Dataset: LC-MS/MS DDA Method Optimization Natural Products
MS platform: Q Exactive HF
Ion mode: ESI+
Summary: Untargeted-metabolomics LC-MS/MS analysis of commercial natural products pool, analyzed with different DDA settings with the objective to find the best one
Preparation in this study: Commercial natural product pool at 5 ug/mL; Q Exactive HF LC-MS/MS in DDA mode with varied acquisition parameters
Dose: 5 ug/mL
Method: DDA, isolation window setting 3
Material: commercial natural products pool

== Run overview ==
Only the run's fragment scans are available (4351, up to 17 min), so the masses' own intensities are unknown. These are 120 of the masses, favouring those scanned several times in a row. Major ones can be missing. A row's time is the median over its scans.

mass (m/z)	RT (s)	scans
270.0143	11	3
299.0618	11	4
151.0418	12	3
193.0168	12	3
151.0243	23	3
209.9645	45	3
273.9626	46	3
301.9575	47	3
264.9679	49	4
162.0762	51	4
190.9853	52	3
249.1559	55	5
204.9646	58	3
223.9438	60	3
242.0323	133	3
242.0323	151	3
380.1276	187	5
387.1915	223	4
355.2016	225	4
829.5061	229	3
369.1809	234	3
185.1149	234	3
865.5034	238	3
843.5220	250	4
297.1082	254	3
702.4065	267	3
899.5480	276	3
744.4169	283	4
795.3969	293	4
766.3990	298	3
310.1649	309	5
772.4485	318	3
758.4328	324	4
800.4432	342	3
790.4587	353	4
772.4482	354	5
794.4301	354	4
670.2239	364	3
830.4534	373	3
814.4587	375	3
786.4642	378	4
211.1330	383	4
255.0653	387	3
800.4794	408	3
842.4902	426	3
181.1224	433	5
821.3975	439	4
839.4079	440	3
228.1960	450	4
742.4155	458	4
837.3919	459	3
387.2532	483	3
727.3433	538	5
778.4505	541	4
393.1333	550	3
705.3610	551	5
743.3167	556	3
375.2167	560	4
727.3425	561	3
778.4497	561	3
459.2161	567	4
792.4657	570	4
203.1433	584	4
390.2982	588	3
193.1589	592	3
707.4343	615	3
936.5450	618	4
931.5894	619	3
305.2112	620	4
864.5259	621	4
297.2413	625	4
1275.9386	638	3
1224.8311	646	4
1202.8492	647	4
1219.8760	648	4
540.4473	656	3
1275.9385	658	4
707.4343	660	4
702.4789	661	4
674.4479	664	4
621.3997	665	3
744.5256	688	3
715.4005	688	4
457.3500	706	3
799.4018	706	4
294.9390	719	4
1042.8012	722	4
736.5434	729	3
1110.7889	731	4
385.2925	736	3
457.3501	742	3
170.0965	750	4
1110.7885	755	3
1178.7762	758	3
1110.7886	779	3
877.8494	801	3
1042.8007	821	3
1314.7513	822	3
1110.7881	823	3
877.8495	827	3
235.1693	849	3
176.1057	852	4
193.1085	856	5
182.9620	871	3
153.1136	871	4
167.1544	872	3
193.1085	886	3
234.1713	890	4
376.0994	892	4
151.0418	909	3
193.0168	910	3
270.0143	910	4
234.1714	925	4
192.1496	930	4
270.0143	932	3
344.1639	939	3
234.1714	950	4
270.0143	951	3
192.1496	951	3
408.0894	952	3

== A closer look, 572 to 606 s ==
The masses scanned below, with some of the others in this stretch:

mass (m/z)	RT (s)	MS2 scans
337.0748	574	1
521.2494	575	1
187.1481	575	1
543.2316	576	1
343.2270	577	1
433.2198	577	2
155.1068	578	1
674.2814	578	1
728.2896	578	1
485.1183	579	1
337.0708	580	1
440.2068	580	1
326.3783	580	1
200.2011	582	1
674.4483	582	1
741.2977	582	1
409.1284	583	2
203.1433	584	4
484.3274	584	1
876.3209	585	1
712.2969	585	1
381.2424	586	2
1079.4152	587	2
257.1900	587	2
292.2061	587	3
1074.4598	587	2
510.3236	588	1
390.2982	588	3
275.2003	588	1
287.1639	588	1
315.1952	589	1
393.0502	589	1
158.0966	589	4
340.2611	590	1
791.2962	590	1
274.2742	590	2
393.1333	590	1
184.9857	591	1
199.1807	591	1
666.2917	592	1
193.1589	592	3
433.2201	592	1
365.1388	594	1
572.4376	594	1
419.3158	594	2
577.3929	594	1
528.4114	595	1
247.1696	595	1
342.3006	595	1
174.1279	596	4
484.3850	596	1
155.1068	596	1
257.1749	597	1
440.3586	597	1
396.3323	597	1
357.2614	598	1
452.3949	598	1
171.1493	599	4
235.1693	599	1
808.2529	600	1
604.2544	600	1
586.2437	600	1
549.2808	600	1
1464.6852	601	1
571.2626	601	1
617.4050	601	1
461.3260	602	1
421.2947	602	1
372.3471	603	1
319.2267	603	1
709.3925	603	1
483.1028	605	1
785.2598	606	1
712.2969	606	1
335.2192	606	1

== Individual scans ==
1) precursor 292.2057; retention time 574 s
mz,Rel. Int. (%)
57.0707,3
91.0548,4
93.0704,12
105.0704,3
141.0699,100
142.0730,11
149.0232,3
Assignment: Ion formula C21H26N+; adduct and structure open.
Peaks:
93.0704 C7H9+ (loss of C14H17N)
141.0699 C11H9+ (loss of C10H17N)

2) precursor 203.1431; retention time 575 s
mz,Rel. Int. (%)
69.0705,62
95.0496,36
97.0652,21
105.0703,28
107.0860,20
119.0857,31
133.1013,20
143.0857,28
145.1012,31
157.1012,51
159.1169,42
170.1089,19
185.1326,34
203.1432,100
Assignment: Ion formula C14H19O+; adduct and structure open.
Peaks:
69.0705 C5H9+ (loss of C9H10O)
95.0496 C6H7O+ (loss of C8H12)
97.0652 C6H9O+ (loss of C8H10)
105.0703 C8H9+ (loss of C6H10O)
107.0860 C8H11+ (loss of C6H8O)
119.0857 C9H11+ (loss of C5H8O)
133.1013 C10H13+ (loss of C4H6O)
143.0857 C11H11+ (loss of C3H8O)
145.1012 C11H13+ (loss of C3H6O)
157.1012 C12H13+ (loss of C2H6O)
159.1169 C12H15+ (loss of C2H4O)
170.1089 C13H14+•
185.1326 C14H17+ (loss of H2O)
203.1432 C14H19O+ precursor

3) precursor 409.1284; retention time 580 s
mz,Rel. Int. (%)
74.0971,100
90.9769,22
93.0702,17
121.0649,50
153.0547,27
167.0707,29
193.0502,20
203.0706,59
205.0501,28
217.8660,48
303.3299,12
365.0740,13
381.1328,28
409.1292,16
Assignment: Likely formula C23H20O7 ([M+H]+, ion C23H21O7+).
Peaks:
93.0702 C7H9+
121.0649 C8H9O+
153.0547 C8H9O3+
167.0707 C9H11O3+
193.0502 C10H9O4+
203.0706 C12H11O3+
205.0501 C11H9O4+
409.1292 C23H21O7+ precursor
Candidates for C23H20O7 [M+H]+, with the chance of each:
COc1cc2c(cc1OC)C1C(=O)c3ccc4c(c3OC1C(=O)O2)C=CC(C)(C)O4: 0.12
C=C(C)C1Cc2c(ccc3c2OC2(COc4cc(OC)c(OC)cc4C2=O)C3=O)O1: 0.08
CC1(C)C=Cc2c(ccc3c2OC2COc4cc5c(cc4C2(O)C3=O)OCCO5)O1 (in silico): 0.03
other: 0.77

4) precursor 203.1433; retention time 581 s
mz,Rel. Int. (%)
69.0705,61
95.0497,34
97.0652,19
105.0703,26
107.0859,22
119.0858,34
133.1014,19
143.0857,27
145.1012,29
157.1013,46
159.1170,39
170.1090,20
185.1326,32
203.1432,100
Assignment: Ion formula C14H19O+; adduct and structure open.
Peaks:
69.0705 C5H9+ (loss of C9H10O)
95.0497 C6H7O+ (loss of C8H12)
97.0652 C6H9O+ (loss of C8H10)
105.0703 C8H9+ (loss of C6H10O)
107.0859 C8H11+ (loss of C6H8O)
119.0858 C9H11+ (loss of C5H8O)
133.1014 C10H13+ (loss of C4H6O)
143.0857 C11H11+ (loss of C3H8O)
145.1012 C11H13+ (loss of C3H6O)
157.1013 C12H13+ (loss of C2H6O)
159.1170 C12H15+ (loss of C2H4O)
170.1090 C13H14+•
185.1326 C14H17+ (loss of H2O)
203.1432 C14H19O+ precursor

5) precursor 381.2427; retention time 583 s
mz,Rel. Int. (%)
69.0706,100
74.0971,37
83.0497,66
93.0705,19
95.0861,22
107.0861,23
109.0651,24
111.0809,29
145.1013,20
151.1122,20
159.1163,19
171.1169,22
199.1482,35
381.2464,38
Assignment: Ion formula C25H33O3+; adduct and structure open.
Peaks:
69.0706 C5H9+
83.0497 C5H7O+
93.0705 C7H9+
95.0861 C7H11+
107.0861 C8H11+
109.0651 C7H9O+
111.0809 C7H11O+
145.1013 C11H13+
151.1122 C10H15O+
159.1163 C12H15+
171.1169 C13H15+
199.1482 C15H19+ (loss of C10H14O3)
381.2464 C25H33O3+ precursor

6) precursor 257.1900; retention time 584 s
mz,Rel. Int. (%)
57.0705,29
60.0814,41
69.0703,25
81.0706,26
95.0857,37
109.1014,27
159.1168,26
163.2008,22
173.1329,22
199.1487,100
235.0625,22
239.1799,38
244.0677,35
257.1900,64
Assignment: Ion formula C18H25O+; adduct and structure open.
Peaks:
57.0705 C4H9+
69.0703 C5H9+ (loss of C13H16O)
81.0706 C6H9+ (loss of C12H16O)
95.0857 C7H11+ (loss of C11H14O)
109.1014 C8H13+ (loss of C10H12O)
159.1168 C12H15+ (loss of C6H10O)
173.1329 C13H17+ (loss of C5H8O)
199.1487 C15H19+ (loss of C3H6O)
239.1799 C18H23+ (loss of H2O)
257.1900 C18H25O+ precursor
Candidates, with the chance of each:
CC(=O)C=CC=C(C)C#CC1=C(C)CCCC1(C)C as [M+H]+: 0.13
CC1(C)C2CC(=O)C3(CC4C=CC3C3CCC43)C1C2 as [M+H]+: 0.10
Nandrolone, CC12CCC3C4CCC(=O)C=C4CCC3C1CCC2O as [M+H-H2O]+: 0.10
other: 0.67

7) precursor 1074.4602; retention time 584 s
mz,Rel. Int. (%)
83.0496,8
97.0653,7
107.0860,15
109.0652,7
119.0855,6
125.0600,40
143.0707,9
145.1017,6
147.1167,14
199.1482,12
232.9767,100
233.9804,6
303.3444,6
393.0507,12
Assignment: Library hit: Fidaxomicin; C52H74Cl2O18; [M+NH4]+; CCc1c(Cl)c(O)c(Cl)c(O)c1C(=O)OC1C(C)OC(OCC2=CC=CCC(O)C(C)=CC(CC)C(OC3OC(C)(C)C(OC(=O)C(C)C)C(O)C3O)C(C)=CC(C)=CCC(C(C)O)OC2=O)C(OC)C1O. Isomers are not excluded. Compound class: Macrolides and analogues.
Peaks:
83.0496 C5H7O+
97.0653 C6H9O+
107.0860 C8H11+
109.0652 C7H9O+
119.0855 C9H11+
125.0600 C7H9O2+
143.0707 C7H11O3+
145.1017 C11H13+
147.1167 C11H15+
199.1482 C15H19+
232.9767 C9H7Cl2O3+
393.0507 C16H19Cl2O7+

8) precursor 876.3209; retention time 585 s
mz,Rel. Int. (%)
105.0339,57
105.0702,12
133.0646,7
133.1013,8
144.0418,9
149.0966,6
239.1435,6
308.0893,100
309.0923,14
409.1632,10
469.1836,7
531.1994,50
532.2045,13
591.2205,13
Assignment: Level 3: C47H51NO14 | [M+Na]+ | Paclitaxel or isomer | CC(=O)OC1C(=O)C2(C)C(O)CC3OCC3(OC(C)=O)C2C(OC(=O)c2ccccc2)C2(O)CC(OC(=O)C(O)C(NC(=O)c3ccccc3)c3ccccc3)C(C)=C1C2(C)C Could also be Taxol (CC(=O)OC1=C2C(C)C(OC(=O)C(O)C(NC(=O)c3ccccc3)c3ccccc3)CC(O)(C(OC(=O)c3ccccc3)C3C4(OC(C)=O)COC4CC(O)C3(C)C1=O)C2(C)C). (Lipids and lipid-like molecules / Prenol lipids).
Peaks:
105.0339 C7H5O+
105.0702 C8H9+
133.0646 C9H9O+
133.1013 C10H13+
308.0893 C16H15NNaO4+
409.1632 C22H26NaO6+
469.1836 C24H30NaO8+
531.1994 C29H32NaO8+
591.2205 C31H36NaO10+

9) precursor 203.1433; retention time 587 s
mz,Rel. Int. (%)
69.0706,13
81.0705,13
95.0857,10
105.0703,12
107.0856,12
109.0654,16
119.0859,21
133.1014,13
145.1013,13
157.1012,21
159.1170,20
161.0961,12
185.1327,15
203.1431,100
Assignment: Ion formula C14H19O+; adduct and structure open.
Peaks:
69.0706 C5H9+ (loss of C9H10O)
81.0705 C6H9+ (loss of C8H10O)
95.0857 C7H11+ (loss of C7H8O)
105.0703 C8H9+ (loss of C6H10O)
107.0856 C8H11+ (loss of C6H8O)
109.0654 C7H9O+ (loss of C7H10)
119.0859 C9H11+ (loss of C5H8O)
133.1014 C10H13+ (loss of C4H6O)
145.1013 C11H13+ (loss of C3H6O)
157.1012 C12H13+ (loss of C2H6O)
159.1170 C12H15+ (loss of C2H4O)
161.0961 C11H13O+ (loss of C3H6)
185.1327 C14H17+ (loss of H2O)
203.1431 C14H19O+ precursor

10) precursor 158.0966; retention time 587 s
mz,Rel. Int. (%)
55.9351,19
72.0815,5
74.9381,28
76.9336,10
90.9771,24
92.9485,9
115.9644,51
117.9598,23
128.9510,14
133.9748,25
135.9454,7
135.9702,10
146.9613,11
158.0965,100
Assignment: Tentative composition C11H12N+. Possibly formed in the source. Some main peaks are unassigned, so the spectrum may be mixed.

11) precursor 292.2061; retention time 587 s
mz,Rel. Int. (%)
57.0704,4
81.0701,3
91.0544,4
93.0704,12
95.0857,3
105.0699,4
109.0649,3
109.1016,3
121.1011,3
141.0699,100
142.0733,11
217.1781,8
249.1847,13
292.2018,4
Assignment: Ion formula C21H26N+; adduct and structure open. Class: Naphthalenes.
Peaks:
93.0704 C7H9+ (loss of C14H17N)
141.0699 C11H9+ (loss of C10H17N)

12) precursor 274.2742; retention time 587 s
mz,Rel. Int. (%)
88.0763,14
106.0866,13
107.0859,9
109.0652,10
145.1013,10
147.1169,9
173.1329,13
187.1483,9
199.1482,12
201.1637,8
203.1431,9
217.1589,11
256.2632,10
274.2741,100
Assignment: Tentative composition C16H36NO2+.

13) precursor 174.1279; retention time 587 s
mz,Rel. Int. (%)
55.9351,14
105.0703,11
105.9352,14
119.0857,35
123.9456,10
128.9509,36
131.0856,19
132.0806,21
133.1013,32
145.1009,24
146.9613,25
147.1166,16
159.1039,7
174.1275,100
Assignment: Ion formula C12H16N+; adduct and structure open. A better scan would help confirm this.
Peaks:
105.0703 C8H9+ (loss of C4H7N)
119.0857 C9H11+ (loss of C3H5N)
131.0856 C10H11+ (loss of C2H5N)
132.0806 C9H10N+ (loss of C3H6)
133.1013 C10H13+ (loss of C2H3N)
145.1009 C11H13+ (loss of CH3N)
147.1166 C11H15+ (loss of HCN)
159.1039 C11H13N+•
174.1275 C12H16N+ precursor

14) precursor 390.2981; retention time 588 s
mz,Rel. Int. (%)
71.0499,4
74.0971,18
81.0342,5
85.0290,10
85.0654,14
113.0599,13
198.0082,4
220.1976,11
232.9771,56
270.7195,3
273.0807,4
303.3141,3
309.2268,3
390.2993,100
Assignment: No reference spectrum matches. Formula: undetermined. Small ions: 113.0599 C6H9O2+, 85.0654 C5H9O+, 85.0290 C4H5O2+.

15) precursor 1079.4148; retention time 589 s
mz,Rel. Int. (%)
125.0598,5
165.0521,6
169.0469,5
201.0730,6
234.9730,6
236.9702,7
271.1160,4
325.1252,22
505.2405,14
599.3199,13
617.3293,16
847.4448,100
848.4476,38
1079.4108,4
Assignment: Comes out with scan 7, and the two masses fit one molecule, C52H74Cl2O18, as [M+NH4]+ there and [M+Na]+ here. [M+Na]+ of Fidaxomicin (C52H74Cl2O18); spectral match. CCc1c(Cl)c(O)c(Cl)c(O)c1C(=O)OC1C(C)OC(OCC2=CC=CCC(O)C(C)=CC(CC)C(OC3OC(C)(C)C(OC(=O)C(C)C)C(O)C3O)C(C)=CC(C)=CCC(C(C)O)OC2=O)C(OC)C1O A positional isomer or stereoisomer could give the same spectrum. Class: Phenylpropanoids and polyketides > Macrolides and analogues.
Peaks:
125.0598 C7H9O2+
165.0521 C7H10NaO3+
169.0469 C6H10NaO4+
201.0730 C7H14NaO5+
236.9702 C6H8Cl2NaO4+
271.1160 C11H20NaO6+
1079.4108 C52H74Cl2NaO18+ precursor

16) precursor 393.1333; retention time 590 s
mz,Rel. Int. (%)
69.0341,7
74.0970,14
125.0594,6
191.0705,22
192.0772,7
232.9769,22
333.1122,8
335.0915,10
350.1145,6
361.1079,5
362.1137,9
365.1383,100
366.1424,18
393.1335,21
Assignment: Likely formula C23H22O7 ([M+H-H2O]+, ion C23H21O6+). Class: Isoflavonoids.
Peaks:
69.0341 C4H5O+
125.0594 C7H9O2+
191.0705 C11H11O3+
333.1122 C21H17O4+ (loss of C2H4O2)
335.0915 C20H15O5+ (loss of C3H6O)
361.1079 C22H17O5+ (loss of CH4O)
365.1383 C22H21O5+ (loss of CO)
393.1335 C23H21O6+ precursor
Candidates for C23H22O7 [M+H-H2O]+, with the chance of each:
Sarcolobine, COc1cc2c(cc1OC)C1(O)C(=O)c3ccc4c(c3OC1CO2)C1C(O4)C1(C)C: 0.15
[IIN-based: Match], C=C(C)C1Cc2c(ccc3c2OC2COc4cc(OC)c(OC)cc4C2(O)C3=O)O1: 0.11
other: 0.74

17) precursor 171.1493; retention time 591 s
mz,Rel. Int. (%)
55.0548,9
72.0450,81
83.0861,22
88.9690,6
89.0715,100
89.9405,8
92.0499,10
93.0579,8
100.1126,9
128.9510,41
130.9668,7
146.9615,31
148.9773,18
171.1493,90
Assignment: Likely formula C9H18N2O ([M+H]+, ion C9H19N2O+).
Peaks:
55.0548 C4H7+ (loss of C5H12N2O)
72.0450 C3H6NO+ (loss of C6H13N)
83.0861 C6H11+ (loss of C3H8N2O)
89.0715 C3H9N2O+ (loss of C6H10)
92.0499 C6H6N+
100.1126 C6H14N+ (loss of C3H5NO)
171.1493 C9H19N2O+ precursor

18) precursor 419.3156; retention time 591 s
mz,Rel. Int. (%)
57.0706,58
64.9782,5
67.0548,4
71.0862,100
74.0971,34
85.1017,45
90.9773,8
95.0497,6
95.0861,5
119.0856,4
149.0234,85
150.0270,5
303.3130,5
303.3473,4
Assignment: Likely formula C26H42O4 ([M+H]+, ion C26H43O4+). Class: Benzene and substituted derivatives.
Peaks:
57.0706 C4H9+
67.0548 C5H7+
71.0862 C5H11+
85.1017 C6H13+
95.0497 C6H7O+
95.0861 C7H11+
119.0856 C9H11+
149.0234 C8H5O3+

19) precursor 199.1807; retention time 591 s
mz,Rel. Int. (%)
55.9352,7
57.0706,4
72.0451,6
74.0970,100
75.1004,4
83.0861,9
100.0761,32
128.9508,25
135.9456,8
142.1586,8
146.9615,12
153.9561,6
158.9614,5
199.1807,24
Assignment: Likely formula C11H22N2O ([M+H]+, ion C11H23N2O+). Class: Organic carbonic acids and derivatives.
Peaks:
57.0706 C4H9+ (loss of C7H14N2O)
72.0451 C3H6NO+ (loss of C8H17N)
74.0970 C4H12N+ (loss of C7H11NO)
83.0861 C6H11+ (loss of C5H12N2O)
100.0761 C5H10NO+ (loss of C6H13N)
142.1586 C9H20N+ (loss of C2H3NO)
199.1807 C11H23N2O+ precursor
Candidates for C11H22N2O [M+H]+, with the chance of each:
3-cyclohexyl-1,1-diethylurea, CCN(CC)C(=O)NC1CCCCC1: 0.45
other: 0.55

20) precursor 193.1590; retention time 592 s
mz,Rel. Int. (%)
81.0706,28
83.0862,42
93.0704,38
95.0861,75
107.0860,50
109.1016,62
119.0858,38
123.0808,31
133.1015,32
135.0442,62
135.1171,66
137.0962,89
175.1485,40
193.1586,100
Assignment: Likely formula C13H20O ([M+H]+, ion C13H21O+).
Peaks:
81.0706 C6H9+ (loss of C7H12O)
83.0862 C6H11+ (loss of C7H10O)
93.0704 C7H9+ (loss of C6H12O)
95.0861 C7H11+ (loss of C6H10O)
107.0860 C8H11+ (loss of C5H10O)
109.1016 C8H13+ (loss of C5H8O)
119.0858 C9H11+ (loss of C4H10O)
123.0808 C8H11O+ (loss of C5H10)
133.1015 C10H13+ (loss of C3H8O)
135.1171 C10H15+ (loss of C3H6O)
137.0962 C9H13O+ (loss of C4H8)
175.1485 C13H19+ (loss of H2O)
193.1586 C13H21O+ precursor
Candidates for C13H20O [M+H]+, with the chance of each:
beta-ionone, CC(=O)C=CC1=C(C)CCCC1(C)C: 0.29
2-methyl-3-(2,6,6-trimethylcyclohex-2-en-1-yl)prop-2-enal, CC(C=O)=CC1C(C)=CCCC1(C)C: 0.04
3a,6-dimethyl-6a-propan-2-yl-3,4-dihydro-1H-pentalen-2-one, CC1=CCC2(C)CC(=O)CC12C(C)C: 0.04
CC(C)=C1CCC2(C)CC(=O)CC12C: 0.03
other: 0.60

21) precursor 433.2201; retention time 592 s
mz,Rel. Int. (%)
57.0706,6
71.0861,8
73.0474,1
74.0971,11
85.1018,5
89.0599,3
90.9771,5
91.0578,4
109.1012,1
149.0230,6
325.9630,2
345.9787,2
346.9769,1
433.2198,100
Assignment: Tentative composition C22H34NaO7+. A better scan would help confirm this.
Peaks:
57.0706 C4H9+
71.0861 C5H11+
85.1018 C6H13+
89.0599 C4H9O2+
109.1012 C8H13+
149.0230 C8H5O3+
433.2198 C22H34NaO7+ precursor

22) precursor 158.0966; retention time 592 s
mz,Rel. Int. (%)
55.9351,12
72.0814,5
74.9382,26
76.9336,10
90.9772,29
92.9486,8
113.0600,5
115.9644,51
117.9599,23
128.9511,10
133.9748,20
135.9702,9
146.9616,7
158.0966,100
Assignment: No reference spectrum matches. Formula: undetermined.

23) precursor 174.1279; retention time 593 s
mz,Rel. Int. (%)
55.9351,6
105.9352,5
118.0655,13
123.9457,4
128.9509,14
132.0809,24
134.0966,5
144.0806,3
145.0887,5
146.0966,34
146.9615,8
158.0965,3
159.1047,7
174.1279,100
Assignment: Likely formula C12H15N ([M+H]+, ion C12H16N+).
Peaks:
118.0655 C8H8N+ (loss of C4H8)
132.0809 C9H10N+ (loss of C3H6)
134.0966 C9H12N+ (loss of C3H4)
144.0806 C10H10N+ (loss of C2H6)
145.0887 C10H11N+•
146.0966 C10H12N+ (loss of C2H4)
158.0965 C11H12N+ (loss of CH4)
159.1047 C11H13N+•
174.1279 C12H16N+ precursor

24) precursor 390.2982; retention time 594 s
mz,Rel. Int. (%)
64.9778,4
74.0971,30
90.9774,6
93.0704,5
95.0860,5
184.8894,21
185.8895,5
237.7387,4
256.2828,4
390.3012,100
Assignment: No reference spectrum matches. Formula: undetermined. Small ions: 95.0860 C7H11+, 93.0704 C7H9+.

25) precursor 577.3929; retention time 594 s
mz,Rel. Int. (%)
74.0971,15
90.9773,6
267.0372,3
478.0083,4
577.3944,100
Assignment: Ion formula C28H58NaO10+; adduct and structure open. Another ion of the same compound would help confirm this.

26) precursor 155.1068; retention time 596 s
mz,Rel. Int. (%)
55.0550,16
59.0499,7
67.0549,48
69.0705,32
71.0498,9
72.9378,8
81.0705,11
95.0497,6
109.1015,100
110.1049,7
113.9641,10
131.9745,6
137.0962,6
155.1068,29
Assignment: Likely formula C9H14O2 ([M+H]+, ion C9H15O2+).
Peaks:
55.0550 C4H7+ (loss of C5H8O2)
59.0499 C3H7O+ (loss of C6H8O)
67.0549 C5H7+ (loss of C4H8O2)
69.0705 C5H9+ (loss of C4H6O2)
71.0498 C4H7O+ (loss of C5H8O)
81.0705 C6H9+ (loss of C3H6O2)
95.0497 C6H7O+ (loss of C3H8O)
109.1015 C8H13+ (loss of CH2O2)
137.0962 C9H13O+ (loss of H2O)
155.1068 C9H15O2+ precursor

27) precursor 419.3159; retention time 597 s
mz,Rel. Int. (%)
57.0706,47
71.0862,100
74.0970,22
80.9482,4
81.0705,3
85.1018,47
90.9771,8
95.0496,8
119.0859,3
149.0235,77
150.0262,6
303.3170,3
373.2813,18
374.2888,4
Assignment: Likely formula C26H42O4 ([M+H]+, ion C26H43O4+).
Peaks:
57.0706 C4H9+
71.0862 C5H11+
85.1018 C6H13+
95.0496 C6H7O+
149.0235 C8H5O3+

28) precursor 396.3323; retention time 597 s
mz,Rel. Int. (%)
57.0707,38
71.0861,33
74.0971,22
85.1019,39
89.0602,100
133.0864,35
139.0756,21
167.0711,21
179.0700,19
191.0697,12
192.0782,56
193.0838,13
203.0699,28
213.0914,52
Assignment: Ion formula C20H46NO6+; adduct and structure open. Class: Organooxygen compounds. A better scan would help confirm this.
Peaks:
57.0707 C4H9+
71.0861 C5H11+
85.1019 C6H13+
89.0602 C4H9O2+
133.0864 C6H13O3+
139.0756 C8H11O2+

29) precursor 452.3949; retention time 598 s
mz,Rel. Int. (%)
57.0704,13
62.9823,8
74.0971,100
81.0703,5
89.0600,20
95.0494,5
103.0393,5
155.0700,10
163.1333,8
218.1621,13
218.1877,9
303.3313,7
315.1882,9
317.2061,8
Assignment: Tentative composition C24H54NO6+. This spectrum alone may not be enough to confirm it.
Peaks:
57.0704 C4H9+
81.0703 C6H9+
95.0494 C6H7O+
103.0393 C4H7O3+
155.0700 C8H11O3+
163.1333 C8H19O3+

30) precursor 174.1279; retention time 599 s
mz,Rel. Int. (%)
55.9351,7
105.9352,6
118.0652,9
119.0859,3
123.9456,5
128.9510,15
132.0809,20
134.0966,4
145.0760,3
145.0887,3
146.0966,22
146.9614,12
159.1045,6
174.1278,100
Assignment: Likely formula C12H15N ([M+H]+, ion C12H16N+).
Peaks:
118.0652 C8H8N+ (loss of C4H8)
119.0859 C9H11+ (loss of C3H5N)
132.0809 C9H10N+ (loss of C3H6)
134.0966 C9H12N+ (loss of C3H4)
145.0887 C10H11N+•
146.0966 C10H12N+ (loss of C2H4)
159.1045 C11H13N+•
174.1278 C12H16N+ precursor

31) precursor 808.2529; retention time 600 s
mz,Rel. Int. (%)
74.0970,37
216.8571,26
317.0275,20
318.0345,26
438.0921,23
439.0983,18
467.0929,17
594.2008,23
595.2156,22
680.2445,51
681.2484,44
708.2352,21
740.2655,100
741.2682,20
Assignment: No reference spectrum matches. Formula: undetermined. Small ions: 74.0970 C4H12N+.

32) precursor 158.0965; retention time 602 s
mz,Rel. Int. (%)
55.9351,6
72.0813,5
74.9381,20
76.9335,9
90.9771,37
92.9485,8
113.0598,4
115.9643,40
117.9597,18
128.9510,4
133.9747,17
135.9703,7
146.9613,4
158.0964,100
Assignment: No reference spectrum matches. Formula: undetermined.

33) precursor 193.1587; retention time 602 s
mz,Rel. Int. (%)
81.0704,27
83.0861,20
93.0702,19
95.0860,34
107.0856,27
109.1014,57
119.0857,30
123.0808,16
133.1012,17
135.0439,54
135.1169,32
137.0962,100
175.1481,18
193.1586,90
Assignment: Likely formula C13H20O ([M+H]+, ion C13H21O+).
Peaks:
81.0704 C6H9+ (loss of C7H12O)
83.0861 C6H11+ (loss of C7H10O)
93.0702 C7H9+ (loss of C6H12O)
95.0860 C7H11+ (loss of C6H10O)
107.0856 C8H11+ (loss of C5H10O)
109.1014 C8H13+ (loss of C5H8O)
119.0857 C9H11+ (loss of C4H10O)
123.0808 C8H11O+ (loss of C5H10)
133.1012 C10H13+ (loss of C3H8O)
135.1169 C10H15+ (loss of C3H6O)
137.0962 C9H13O+ (loss of C4H8)
175.1481 C13H19+ (loss of H2O)
193.1586 C13H21O+ precursor
Candidates for C13H20O [M+H]+, with the chance of each:
Ionone, CC(=O)C=CC1C(C)=CCCC1(C)C: 0.11
other: 0.89

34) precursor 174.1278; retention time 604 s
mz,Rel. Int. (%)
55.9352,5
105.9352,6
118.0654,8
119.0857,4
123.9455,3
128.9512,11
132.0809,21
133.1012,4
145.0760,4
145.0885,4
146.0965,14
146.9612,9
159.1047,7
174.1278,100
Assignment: Likely formula C12H15N ([M+H]+, ion C12H16N+). A better scan would help confirm this.
Peaks:
118.0654 C8H8N+ (loss of C4H8)
119.0857 C9H11+ (loss of C3H5N)
132.0809 C9H10N+ (loss of C3H6)
133.1012 C10H13+ (loss of C2H3N)
145.0885 C10H11N+•
146.0965 C10H12N+ (loss of C2H4)
159.1047 C11H13N+•
174.1278 C12H16N+ precursor

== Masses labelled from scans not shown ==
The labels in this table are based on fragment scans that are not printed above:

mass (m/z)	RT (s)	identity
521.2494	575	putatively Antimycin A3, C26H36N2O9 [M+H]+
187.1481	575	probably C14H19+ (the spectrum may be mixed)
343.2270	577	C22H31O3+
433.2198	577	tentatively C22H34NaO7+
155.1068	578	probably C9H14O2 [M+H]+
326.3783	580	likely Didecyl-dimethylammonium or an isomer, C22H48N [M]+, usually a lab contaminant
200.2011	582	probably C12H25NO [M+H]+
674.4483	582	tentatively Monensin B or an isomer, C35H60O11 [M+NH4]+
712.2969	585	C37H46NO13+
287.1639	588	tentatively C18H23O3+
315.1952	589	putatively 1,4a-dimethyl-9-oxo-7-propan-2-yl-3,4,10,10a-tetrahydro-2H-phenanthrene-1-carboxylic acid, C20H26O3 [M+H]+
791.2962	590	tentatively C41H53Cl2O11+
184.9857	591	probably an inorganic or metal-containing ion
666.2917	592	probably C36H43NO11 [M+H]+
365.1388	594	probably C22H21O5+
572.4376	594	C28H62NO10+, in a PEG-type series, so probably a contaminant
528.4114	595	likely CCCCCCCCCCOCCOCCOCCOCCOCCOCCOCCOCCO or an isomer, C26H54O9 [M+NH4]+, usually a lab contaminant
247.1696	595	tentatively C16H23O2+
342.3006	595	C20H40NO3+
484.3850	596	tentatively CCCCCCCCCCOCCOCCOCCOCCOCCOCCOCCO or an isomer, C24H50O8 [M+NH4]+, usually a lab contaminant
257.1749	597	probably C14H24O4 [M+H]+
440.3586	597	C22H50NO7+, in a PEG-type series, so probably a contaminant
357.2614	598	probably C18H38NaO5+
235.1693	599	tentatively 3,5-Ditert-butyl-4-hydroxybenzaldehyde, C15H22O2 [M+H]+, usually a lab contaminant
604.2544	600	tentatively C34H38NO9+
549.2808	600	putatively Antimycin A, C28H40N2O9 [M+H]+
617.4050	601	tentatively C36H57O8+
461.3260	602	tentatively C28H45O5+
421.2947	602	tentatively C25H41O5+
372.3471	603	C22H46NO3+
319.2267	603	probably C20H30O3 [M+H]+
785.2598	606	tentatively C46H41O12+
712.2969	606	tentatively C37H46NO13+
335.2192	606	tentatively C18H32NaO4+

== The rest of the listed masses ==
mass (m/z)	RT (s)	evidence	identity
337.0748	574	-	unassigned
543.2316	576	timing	probably [M+Na]+ of the molecule that gives 521.2494 (putatively Antimycin A3)
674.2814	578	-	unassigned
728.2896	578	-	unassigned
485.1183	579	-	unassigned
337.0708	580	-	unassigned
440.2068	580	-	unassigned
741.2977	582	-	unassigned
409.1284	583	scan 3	probably C23H20O7 [M+H]+
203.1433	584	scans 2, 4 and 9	C14H19O+
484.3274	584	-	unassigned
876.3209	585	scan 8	tentatively Paclitaxel or an isomer, C47H51NO14 [M+Na]+
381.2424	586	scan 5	C25H33O3+
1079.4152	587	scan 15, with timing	probably [M+Na]+ of the molecule that gives 1074.4598 (putatively Fidaxomicin or an isomer)
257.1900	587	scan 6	C18H25O+
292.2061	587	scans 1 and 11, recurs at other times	C21H26N+ (perhaps background, or a peak's tail)
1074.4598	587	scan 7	putatively Fidaxomicin or an isomer, C52H74Cl2O18 [M+NH4]+
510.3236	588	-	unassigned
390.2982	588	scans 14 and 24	unassigned
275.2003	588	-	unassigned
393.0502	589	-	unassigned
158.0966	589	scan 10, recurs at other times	tentatively C11H12N+ (the spectrum may be mixed) (perhaps background, or a peak's tail)
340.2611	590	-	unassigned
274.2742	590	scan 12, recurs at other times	tentatively C16H36NO2+ (perhaps background, or a peak's tail)
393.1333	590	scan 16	probably C23H22O7 [M+H-H2O]+
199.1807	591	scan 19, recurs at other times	probably C11H22N2O [M+H]+ (perhaps background, or a peak's tail)
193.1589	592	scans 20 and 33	probably C13H20O [M+H]+
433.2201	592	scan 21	tentatively C22H34NaO7+
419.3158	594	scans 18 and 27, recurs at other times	probably C26H42O4 [M+H]+ (perhaps background, or a peak's tail)
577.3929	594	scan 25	probably C28H58NaO10+
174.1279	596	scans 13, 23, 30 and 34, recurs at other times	probably C12H15N [M+H]+ (perhaps background, or a peak's tail)
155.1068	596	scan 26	probably C9H14O2 [M+H]+
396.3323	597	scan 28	probably C20H46NO6+, in a PEG-type series, so probably a contaminant
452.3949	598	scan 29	tentatively C24H54NO6+
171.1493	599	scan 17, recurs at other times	probably C9H18N2O [M+H]+ (perhaps background, or a peak's tail)
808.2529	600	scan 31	unassigned
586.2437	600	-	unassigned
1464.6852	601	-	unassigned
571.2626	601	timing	probably [M+Na]+ of the molecule that gives 549.2808 (putatively Antimycin A)
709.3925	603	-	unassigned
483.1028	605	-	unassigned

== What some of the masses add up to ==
- At 575 s, 2 masses probably come from one molecule, putatively Antimycin A3 (C26H36N2O9): 521.2494 [M+H]+ and 543.2316 [M+Na]+.
- At 587 s, 2 masses probably come from one molecule, putatively Fidaxomicin or an isomer (C52H74Cl2O18): 1074.4598 [M+NH4]+ and 1079.4152 [M+Na]+.
- At 600 s, 2 masses probably come from one molecule, putatively Antimycin A (C28H40N2O9): 549.2808 [M+H]+ and 571.2626 [M+Na]+.